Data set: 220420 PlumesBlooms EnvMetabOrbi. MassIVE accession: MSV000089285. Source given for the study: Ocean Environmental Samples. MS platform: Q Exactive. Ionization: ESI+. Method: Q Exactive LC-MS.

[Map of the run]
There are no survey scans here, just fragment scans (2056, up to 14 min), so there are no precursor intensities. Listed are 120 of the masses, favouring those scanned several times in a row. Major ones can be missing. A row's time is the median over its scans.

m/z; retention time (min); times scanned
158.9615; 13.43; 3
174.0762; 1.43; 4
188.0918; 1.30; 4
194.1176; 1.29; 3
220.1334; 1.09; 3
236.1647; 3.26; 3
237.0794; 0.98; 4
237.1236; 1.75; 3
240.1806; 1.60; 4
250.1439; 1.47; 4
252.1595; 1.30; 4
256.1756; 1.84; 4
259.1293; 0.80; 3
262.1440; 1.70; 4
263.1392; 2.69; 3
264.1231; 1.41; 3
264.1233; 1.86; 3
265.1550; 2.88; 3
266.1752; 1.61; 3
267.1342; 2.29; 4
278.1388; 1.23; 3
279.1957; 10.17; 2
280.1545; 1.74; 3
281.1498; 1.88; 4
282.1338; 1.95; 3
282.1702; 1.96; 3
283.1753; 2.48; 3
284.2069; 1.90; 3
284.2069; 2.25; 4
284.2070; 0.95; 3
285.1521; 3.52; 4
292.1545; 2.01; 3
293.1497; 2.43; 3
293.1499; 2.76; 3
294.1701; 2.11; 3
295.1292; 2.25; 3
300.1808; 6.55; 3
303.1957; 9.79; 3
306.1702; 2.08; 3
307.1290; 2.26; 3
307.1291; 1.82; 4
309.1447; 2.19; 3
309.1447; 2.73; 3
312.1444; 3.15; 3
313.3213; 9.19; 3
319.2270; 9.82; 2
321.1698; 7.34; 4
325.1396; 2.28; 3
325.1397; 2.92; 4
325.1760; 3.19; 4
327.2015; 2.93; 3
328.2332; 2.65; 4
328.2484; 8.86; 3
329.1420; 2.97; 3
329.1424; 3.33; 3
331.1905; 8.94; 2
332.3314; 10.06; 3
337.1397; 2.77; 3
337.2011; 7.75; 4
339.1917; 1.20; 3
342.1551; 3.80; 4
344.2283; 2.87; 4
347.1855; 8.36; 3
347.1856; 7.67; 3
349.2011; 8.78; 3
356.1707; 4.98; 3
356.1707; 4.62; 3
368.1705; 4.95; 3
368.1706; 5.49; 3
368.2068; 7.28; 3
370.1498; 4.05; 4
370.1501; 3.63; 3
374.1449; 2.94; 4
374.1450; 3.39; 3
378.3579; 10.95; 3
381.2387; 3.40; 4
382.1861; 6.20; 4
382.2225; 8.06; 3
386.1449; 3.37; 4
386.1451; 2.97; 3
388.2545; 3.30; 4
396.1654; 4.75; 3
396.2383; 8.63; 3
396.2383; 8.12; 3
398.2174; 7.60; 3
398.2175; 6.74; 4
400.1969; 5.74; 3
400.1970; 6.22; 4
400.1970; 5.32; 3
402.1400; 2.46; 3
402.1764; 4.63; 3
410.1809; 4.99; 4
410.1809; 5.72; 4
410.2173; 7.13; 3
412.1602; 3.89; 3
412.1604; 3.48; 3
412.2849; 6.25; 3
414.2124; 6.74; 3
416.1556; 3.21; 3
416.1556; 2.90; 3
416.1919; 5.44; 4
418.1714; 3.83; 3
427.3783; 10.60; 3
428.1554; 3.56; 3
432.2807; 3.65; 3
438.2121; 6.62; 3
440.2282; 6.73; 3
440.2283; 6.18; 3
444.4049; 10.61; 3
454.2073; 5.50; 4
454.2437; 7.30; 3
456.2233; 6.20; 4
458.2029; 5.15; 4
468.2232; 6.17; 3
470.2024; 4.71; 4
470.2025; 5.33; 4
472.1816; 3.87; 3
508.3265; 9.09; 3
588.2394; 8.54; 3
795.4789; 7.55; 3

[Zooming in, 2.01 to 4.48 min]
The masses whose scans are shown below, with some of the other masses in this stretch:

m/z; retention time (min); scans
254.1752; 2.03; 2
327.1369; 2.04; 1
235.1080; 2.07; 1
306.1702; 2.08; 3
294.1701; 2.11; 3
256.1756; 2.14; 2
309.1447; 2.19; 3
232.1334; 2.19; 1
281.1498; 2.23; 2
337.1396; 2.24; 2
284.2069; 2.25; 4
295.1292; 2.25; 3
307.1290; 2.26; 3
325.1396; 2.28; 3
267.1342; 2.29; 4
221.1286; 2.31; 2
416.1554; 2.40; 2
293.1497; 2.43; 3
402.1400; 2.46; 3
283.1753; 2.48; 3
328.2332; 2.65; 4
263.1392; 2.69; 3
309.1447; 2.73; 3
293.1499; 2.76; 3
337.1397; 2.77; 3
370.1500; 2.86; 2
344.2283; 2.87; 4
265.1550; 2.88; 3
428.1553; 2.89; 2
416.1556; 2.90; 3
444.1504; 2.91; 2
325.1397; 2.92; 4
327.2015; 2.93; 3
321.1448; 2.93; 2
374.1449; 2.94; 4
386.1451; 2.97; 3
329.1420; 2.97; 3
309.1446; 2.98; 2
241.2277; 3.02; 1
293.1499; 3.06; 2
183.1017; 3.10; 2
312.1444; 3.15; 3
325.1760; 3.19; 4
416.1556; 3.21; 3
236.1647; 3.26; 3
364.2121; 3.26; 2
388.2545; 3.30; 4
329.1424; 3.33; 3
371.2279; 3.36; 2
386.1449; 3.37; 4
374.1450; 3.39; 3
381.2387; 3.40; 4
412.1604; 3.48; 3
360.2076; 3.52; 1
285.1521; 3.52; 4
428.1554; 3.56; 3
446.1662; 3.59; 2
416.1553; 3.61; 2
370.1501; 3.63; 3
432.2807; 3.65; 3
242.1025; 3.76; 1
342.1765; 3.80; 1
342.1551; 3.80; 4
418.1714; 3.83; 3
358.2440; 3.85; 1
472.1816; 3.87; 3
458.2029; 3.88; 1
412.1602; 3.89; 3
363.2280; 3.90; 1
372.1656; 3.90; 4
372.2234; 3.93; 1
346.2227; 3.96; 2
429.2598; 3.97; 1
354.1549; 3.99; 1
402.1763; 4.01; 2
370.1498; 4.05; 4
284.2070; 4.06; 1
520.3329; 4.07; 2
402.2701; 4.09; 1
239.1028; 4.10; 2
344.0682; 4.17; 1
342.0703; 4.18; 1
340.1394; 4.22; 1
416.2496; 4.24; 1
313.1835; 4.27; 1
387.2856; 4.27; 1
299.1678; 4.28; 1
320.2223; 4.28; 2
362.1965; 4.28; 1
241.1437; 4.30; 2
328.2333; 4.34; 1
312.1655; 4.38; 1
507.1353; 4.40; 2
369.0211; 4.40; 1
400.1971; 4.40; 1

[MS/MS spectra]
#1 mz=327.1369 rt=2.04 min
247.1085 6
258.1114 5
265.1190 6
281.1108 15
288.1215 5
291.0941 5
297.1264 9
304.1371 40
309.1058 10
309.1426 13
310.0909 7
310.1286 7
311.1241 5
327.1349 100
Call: Losses from the precursor: CH2O to 297.1264. No formula scored well. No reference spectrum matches.

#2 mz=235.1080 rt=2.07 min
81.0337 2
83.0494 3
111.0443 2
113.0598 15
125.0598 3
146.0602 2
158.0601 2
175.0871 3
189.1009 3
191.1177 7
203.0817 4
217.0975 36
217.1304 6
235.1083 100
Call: Composition C12H15N2O3+; not identified further. Confidence 1.00.

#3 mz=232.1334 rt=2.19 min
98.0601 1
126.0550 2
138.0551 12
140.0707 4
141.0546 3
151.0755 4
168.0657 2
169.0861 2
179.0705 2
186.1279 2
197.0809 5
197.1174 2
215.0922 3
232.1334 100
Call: Losses from the precursor: CH2O2 to 186.1279. Likely formula C14H17NO2 ([M+H]+, ion C14H18NO2+). Confidence 0.72.

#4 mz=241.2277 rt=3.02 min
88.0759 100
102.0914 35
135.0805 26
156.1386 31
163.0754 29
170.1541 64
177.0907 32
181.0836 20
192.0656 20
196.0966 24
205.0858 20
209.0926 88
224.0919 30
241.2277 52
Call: Small ions: 170.1541 C10H20NO+, 156.1386 C9H18NO+, 102.0914 C5H12NO+, 88.0759 C4H10NO+. No formula scored well. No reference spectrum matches.

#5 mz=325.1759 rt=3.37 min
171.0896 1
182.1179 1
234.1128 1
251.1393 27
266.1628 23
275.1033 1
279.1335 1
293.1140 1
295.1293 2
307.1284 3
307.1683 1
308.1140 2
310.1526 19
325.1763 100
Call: Peaks explained: 295.1293 C14H19N2O5+, 279.1335 C14H19N2O4+, 251.1393 C13H19N2O3+, 234.1128 C13H16NO3+. Likely formula C16H24N2O5 ([M+H]+, ion C16H25N2O5+). Confidence 0.86.
Chance of each structure for C16H24N2O5 [M+H]+:
  15% COC1=C(NC2=CCCCC2)CC(O)(CO)CC1=NCC(=O)O (in silico)
  85% other

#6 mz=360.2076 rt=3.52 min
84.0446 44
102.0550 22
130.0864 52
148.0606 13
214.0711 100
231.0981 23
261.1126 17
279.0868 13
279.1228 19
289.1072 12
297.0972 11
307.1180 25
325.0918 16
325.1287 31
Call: Small ions: 148.0606 C5H10NO4+, 130.0864 C6H12NO2+, 102.0550 C4H8NO2+, 84.0446 C4H6NO+. No formula scored well. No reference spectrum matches.

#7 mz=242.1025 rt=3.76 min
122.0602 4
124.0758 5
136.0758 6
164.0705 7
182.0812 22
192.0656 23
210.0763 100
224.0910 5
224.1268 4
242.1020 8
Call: Assigned product ions: 210.0763 C10H12NO4+, 192.0656 C10H10NO3+, 182.0812 C9H12NO3+. Composition C11H16NO5+; not identified further. Confidence 1.00.

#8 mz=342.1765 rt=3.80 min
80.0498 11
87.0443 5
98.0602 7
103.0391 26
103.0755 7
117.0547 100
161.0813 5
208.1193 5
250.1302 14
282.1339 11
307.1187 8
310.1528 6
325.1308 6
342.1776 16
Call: Fragment formulas: 161.0813 C7H13O4+, 117.0547 C5H9O3+, 103.0755 C5H11O2+, 103.0391 C4H7O3+. Tentative composition C13H28NO9+. Confidence 0.70.
Chance of each structure for C13H24O9 [M+NH4]+:
  27% COC(=O)COCCOCCOCCOCCOCC(=O)O
  73% other

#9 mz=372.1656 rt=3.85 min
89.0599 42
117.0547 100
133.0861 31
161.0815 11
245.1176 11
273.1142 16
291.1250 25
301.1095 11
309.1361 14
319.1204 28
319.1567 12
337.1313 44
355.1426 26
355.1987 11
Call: Likely formula C17H22O8 ([M+NH4]+, ion C17H26NO8+). This scan alone may not settle the call. Confidence 0.92.

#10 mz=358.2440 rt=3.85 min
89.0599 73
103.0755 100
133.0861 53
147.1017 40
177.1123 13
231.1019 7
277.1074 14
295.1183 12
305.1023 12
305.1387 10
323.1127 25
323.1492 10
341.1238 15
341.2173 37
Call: Losses from the precursor: NH3 to 341.2173. [M+NH4]+ of C15H32O8; a weak lead is COCCOCCOCCOCCOCCOCCOCCO or something close to it. Confidence 0.51. Likely class: Organooxygen compounds.
Chance of each structure for C15H32O8 [M+NH4]+:
  40% COCCOCCOCCOCCOCCOCCOCCO
  60% other

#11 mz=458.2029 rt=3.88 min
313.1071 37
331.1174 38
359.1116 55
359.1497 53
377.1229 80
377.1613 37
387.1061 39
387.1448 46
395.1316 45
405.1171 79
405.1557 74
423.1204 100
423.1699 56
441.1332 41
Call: Likely formula C21H28O10 ([M+NH4]+, ion C21H32NO10+).

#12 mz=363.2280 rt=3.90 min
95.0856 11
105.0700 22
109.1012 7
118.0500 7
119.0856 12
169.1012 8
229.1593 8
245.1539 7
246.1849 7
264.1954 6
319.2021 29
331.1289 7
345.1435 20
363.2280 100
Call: Composition C20H31N2O4+; not identified further. This scan alone may not settle the call. Confidence 0.91.

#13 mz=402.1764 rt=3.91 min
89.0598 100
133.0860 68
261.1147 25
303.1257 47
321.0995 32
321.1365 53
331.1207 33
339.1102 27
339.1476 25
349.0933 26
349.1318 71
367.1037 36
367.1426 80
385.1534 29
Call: Composition C18H28NO9+; not identified further. This scan alone may not settle the call.

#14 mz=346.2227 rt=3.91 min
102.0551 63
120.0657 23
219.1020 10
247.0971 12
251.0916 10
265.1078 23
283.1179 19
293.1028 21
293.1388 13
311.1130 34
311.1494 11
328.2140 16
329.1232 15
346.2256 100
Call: Small ions: 120.0657 C4H10NO3+, 102.0551 C4H8NO2+. No formula scored well. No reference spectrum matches.

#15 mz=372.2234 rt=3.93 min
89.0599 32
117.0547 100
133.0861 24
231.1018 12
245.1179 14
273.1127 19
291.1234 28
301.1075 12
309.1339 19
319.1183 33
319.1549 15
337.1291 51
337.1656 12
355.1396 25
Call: Likely formula C15H30O9 ([M+NH4]+, ion C15H34NO9+). Some main peaks are unassigned, so the spectrum may be mixed.

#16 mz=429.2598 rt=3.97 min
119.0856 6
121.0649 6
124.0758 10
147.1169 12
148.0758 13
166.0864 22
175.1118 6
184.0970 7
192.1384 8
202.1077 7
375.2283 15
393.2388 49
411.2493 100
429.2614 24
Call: Likely formula C21H36N2O7 ([M+H]+, ion C21H37N2O7+). Confidence 0.98.

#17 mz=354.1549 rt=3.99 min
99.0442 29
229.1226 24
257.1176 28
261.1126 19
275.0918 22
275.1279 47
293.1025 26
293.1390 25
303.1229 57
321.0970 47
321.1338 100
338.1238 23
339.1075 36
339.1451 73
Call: Tentative composition C17H24NO7+. Confidence 0.81.

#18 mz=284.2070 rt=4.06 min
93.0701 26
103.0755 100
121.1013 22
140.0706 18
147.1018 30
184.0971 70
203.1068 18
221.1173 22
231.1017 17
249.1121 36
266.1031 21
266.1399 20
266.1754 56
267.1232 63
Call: Fragment formulas: 147.1018 C7H15O3+, 103.0755 C5H11O2+, 93.0701 C7H9+. Likely 2,5,8,11,14,17-Hexaoxaoctadecane, COCCOCCOCCOCCOCCOC or a close isomer (C12H26O6, [M+NH4]+). Some main peaks are unassigned, so the spectrum may be mixed.

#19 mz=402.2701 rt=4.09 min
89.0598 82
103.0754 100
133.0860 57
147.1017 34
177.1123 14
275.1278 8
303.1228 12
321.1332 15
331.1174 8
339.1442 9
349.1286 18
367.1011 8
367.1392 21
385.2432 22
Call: Losses from the precursor: NH3 to 385.2432. [M+NH4]+ of C17H36O9; a weak lead is COCCOCCOCCOCCOCCOCCOCCOCCO or something close to it. Confidence 0.52.
Chance of each structure for C17H36O9 [M+NH4]+:
  35% COCCOCCOCCOCCOCCOCCOCCOCCO
  65% other

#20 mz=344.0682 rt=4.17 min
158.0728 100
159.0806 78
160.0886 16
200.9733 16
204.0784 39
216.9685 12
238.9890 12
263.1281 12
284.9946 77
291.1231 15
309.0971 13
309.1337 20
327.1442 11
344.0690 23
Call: Probably not a sample metabolite as such: calcium adduct ion, CaC9H22NO8S+. Confidence 0.66.

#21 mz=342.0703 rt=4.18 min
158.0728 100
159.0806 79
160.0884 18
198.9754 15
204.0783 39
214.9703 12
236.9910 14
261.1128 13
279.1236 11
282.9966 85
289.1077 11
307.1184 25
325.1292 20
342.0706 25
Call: Losses from the precursor: C3H9N to 282.9966. Tentative composition C15H21BrNO3+. Confidence 0.65.

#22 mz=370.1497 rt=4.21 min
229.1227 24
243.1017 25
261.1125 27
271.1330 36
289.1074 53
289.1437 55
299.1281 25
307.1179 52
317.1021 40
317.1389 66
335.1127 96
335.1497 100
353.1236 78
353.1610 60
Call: Losses from the precursor: NH3 to 353.1236, H2O + NH3 to 335.1127. Likely formula C17H20O8 ([M+NH4]+, ion C17H24NO8+). Confidence 0.88.

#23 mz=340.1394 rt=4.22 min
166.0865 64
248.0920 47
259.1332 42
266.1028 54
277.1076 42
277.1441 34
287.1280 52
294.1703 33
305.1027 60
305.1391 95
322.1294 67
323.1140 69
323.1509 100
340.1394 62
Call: Losses from the precursor: NH3 to 323.1140, H2O to 322.1294, H2O + NH3 to 305.1027. Composition C16H22NO7+; not identified further. Confidence 1.00.

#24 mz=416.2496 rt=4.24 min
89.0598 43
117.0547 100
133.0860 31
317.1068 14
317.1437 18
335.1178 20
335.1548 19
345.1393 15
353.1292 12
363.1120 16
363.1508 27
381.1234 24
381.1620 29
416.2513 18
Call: Assigned product ions: 117.0547 C5H9O3+, 89.0598 C4H9O2+. [M+NH4]+ of C17H34O10; a weak lead is COC(=O)COCCOCCOCCOCCOCCOCCOCCO or something close to it.

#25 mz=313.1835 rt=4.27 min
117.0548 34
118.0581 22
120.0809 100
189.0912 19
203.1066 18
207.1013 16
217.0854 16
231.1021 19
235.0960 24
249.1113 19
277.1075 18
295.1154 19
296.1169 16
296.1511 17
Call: Small ions: 117.0548 C5H9O3+. No formula scored well. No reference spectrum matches.

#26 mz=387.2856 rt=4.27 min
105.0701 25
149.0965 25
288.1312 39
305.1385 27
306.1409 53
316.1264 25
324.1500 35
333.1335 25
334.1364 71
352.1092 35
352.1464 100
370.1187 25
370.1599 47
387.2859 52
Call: Composition C20H39N2O5+; not identified further. This scan alone may not settle the call. Some main peaks are unassigned, so the spectrum may be mixed.

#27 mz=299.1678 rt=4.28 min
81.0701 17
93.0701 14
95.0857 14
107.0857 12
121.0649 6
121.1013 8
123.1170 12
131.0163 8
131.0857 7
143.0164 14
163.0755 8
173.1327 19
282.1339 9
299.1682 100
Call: Tentative composition C16H27O3S+. Confidence 0.75.

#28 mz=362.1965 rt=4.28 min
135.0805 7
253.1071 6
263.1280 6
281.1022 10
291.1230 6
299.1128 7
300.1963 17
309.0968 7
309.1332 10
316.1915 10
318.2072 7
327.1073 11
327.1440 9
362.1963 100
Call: Losses from the precursor: CO2 to 318.2072, CH2O2 to 316.1915. Assigned product ions: 318.2072 C19H28NO3+, 316.1915 C19H26NO3+, 300.1963 C19H26NO2+, 135.0805 C9H11O+. Likely formula C20H27NO5 ([M+H]+, ion C20H28NO5+). Confidence 0.78.

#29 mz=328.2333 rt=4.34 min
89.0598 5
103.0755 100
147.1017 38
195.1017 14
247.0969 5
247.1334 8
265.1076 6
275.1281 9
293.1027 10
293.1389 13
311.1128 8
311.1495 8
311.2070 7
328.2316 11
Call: [M+NH4]+ of C14H30O7; best candidate, uncertain: COCCOCCOCCOCCOCCOCCOC. Confidence 0.55. Likely class: Organooxygen compounds.
Chance of each structure for C14H30O7 [M+NH4]+:
  55% COCCOCCOCCOCCOCCOCCOC
  45% other

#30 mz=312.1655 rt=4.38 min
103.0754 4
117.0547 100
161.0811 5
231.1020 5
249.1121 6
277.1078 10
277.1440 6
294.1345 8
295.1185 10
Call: Assigned product ions: 161.0811 C7H13O4+, 117.0547 C5H9O3+, 103.0754 C5H11O2+. [M+NH4]+ of C12H22O8; a weak lead is COC(=O)COCCOCCOCCOCC(=O)OC or something close to it. Confidence 0.51.
Chance of each structure for C12H22O8 [M+NH4]+:
  17% COC(=O)COCCOCCOCCOCC(=O)OC
  6% O=C(O)CCOCCOCCOCCOCCC(=O)O
  77% other

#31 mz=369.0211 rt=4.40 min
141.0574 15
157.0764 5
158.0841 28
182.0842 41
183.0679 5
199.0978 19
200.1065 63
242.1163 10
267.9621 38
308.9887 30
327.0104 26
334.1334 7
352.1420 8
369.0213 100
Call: Losses from the precursor: C2H2O to 327.0104. Small ions: 157.0764 C10H9N2+. No formula scored well. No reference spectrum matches.

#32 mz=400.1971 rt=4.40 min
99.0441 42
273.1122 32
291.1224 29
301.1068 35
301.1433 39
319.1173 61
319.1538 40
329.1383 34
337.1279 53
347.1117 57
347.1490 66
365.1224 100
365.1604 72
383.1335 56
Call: Losses from the precursor: H2O + NH3 to 365.1604. Assigned ions: 365.1604 C19H25O7+, 347.1490 C19H23O6+, 319.1173 C17H19O6+. Likely formula C19H26O8 ([M+NH4]+, ion C19H30NO8+). Confidence 0.95.

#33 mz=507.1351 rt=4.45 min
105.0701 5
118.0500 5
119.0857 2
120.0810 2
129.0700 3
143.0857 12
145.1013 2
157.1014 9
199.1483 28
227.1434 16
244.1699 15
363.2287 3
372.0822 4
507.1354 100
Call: Small ions: 157.1014 C12H13+, 143.0857 C11H11+, 129.0700 C10H9+, 118.0500 C4H8NO3+, 105.0701 C8H9+. No formula scored well. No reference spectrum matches.

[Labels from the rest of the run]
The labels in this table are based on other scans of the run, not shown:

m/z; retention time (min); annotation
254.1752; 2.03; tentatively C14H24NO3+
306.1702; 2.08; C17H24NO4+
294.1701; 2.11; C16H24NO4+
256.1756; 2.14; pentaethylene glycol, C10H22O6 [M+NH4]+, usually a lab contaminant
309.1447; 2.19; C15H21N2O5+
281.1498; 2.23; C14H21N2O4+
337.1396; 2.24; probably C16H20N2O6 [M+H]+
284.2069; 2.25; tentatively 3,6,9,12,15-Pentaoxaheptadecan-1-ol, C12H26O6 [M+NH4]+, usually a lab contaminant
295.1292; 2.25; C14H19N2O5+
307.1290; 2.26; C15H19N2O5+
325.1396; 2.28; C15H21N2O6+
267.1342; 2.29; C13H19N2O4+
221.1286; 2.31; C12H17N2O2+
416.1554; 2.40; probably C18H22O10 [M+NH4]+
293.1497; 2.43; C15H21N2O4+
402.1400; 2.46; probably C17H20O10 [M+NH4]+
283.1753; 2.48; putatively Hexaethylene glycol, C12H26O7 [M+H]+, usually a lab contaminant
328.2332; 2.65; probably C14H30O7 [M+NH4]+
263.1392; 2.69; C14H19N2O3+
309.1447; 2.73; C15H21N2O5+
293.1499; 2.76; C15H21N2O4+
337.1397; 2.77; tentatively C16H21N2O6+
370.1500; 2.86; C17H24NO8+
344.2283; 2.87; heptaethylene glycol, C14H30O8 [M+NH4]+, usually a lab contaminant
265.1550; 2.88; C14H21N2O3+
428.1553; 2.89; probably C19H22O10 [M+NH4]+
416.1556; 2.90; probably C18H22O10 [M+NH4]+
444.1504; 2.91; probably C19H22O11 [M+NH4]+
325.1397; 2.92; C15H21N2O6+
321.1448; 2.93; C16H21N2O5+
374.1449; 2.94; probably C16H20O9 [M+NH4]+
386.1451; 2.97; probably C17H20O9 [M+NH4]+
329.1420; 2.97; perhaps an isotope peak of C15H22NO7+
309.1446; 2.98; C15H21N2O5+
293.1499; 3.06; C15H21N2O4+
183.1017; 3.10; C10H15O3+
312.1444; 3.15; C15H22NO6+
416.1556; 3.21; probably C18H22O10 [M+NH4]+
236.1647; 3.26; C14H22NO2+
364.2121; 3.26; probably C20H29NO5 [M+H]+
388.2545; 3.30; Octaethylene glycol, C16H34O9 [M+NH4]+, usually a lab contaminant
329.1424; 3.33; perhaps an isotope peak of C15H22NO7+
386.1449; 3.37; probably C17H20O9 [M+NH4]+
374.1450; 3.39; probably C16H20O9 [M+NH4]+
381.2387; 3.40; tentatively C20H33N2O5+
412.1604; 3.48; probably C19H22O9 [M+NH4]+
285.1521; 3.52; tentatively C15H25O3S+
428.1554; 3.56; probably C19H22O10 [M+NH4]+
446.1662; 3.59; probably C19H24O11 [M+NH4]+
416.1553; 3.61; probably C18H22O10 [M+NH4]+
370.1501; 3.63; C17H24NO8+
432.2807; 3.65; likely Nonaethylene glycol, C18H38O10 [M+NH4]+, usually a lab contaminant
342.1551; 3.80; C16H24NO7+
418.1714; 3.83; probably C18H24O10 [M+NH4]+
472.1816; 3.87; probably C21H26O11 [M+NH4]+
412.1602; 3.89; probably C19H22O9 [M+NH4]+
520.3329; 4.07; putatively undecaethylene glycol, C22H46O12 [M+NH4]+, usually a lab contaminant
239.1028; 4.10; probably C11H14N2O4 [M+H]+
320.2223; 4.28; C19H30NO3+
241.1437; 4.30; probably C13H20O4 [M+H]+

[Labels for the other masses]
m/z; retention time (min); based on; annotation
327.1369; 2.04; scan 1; not assigned
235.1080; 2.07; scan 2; C12H15N2O3+
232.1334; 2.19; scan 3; probably C14H17NO2 [M+H]+
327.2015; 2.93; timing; probably [M+H]+ of the molecule that gives 344.2283 (heptaethylene glycol), usually a lab contaminant
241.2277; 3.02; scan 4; not assigned
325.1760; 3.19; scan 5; probably C16H24N2O5 [M+H]+
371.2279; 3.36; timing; probably [M+H]+ of the molecule that gives 388.2545 (Octaethylene glycol), usually a lab contaminant
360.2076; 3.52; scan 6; not assigned
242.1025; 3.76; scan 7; C11H16NO5+
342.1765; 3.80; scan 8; tentatively C13H28NO9+
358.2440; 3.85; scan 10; tentatively COCCOCCOCCOCCOCCOCCOCCO or an isomer, C15H32O8 [M+NH4]+, usually a lab contaminant
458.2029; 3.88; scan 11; probably C21H28O10 [M+NH4]+
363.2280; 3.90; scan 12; probably C20H31N2O4+
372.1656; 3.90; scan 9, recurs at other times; probably C17H22O8 [M+NH4]+ (perhaps background, or a peak's tail)
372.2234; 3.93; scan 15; probably C15H30O9 [M+NH4]+ (the spectrum may be mixed)
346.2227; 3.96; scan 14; not assigned
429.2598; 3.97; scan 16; probably C21H36N2O7 [M+H]+
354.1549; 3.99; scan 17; tentatively C17H24NO7+
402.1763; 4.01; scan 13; probably C18H28NO9+
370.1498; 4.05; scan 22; probably C17H20O8 [M+NH4]+
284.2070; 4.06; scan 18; likely 2,5,8,11,14,17-Hexaoxaoctadecane or an isomer, C12H26O6 [M+NH4]+ (the spectrum may be mixed), usually a lab contaminant
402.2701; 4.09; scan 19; tentatively COCCOCCOCCOCCOCCOCCOCCOCCO or an isomer, C17H36O9 [M+NH4]+, usually a lab contaminant
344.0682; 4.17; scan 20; probably a calcium adduct ion
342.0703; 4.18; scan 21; tentatively C15H21BrNO3+
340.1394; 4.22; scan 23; C16H22NO7+
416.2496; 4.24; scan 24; tentatively COC(=O)COCCOCCOCCOCCOCCOCCOCCO or an isomer, C17H34O10 [M+NH4]+, usually a lab contaminant
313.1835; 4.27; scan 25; not assigned
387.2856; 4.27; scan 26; probably C20H39N2O5+ (the spectrum may be mixed)
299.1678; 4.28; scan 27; tentatively C16H27O3S+
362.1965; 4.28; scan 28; probably C20H27NO5 [M+H]+
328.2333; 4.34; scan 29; tentatively COCCOCCOCCOCCOCCOCCOC, C14H30O7 [M+NH4]+, usually a lab contaminant
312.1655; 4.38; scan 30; tentatively COC(=O)COCCOCCOCCOCC(=O)OC or an isomer, C12H22O8 [M+NH4]+, usually a lab contaminant
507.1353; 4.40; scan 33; not assigned
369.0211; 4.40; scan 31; not assigned
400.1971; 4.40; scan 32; probably C19H26O8 [M+NH4]+

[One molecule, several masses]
- At 2.87 min, 2 masses probably come from one molecule, heptaethylene glycol (C14H30O8), usually a lab contaminant: 344.2283 [M+NH4]+ and 327.2015 [M+H]+.
- At 3.30 min, 2 masses probably come from one molecule, Octaethylene glycol (C16H34O9), usually a lab contaminant: 388.2545 [M+NH4]+ and 371.2279 [M+H]+.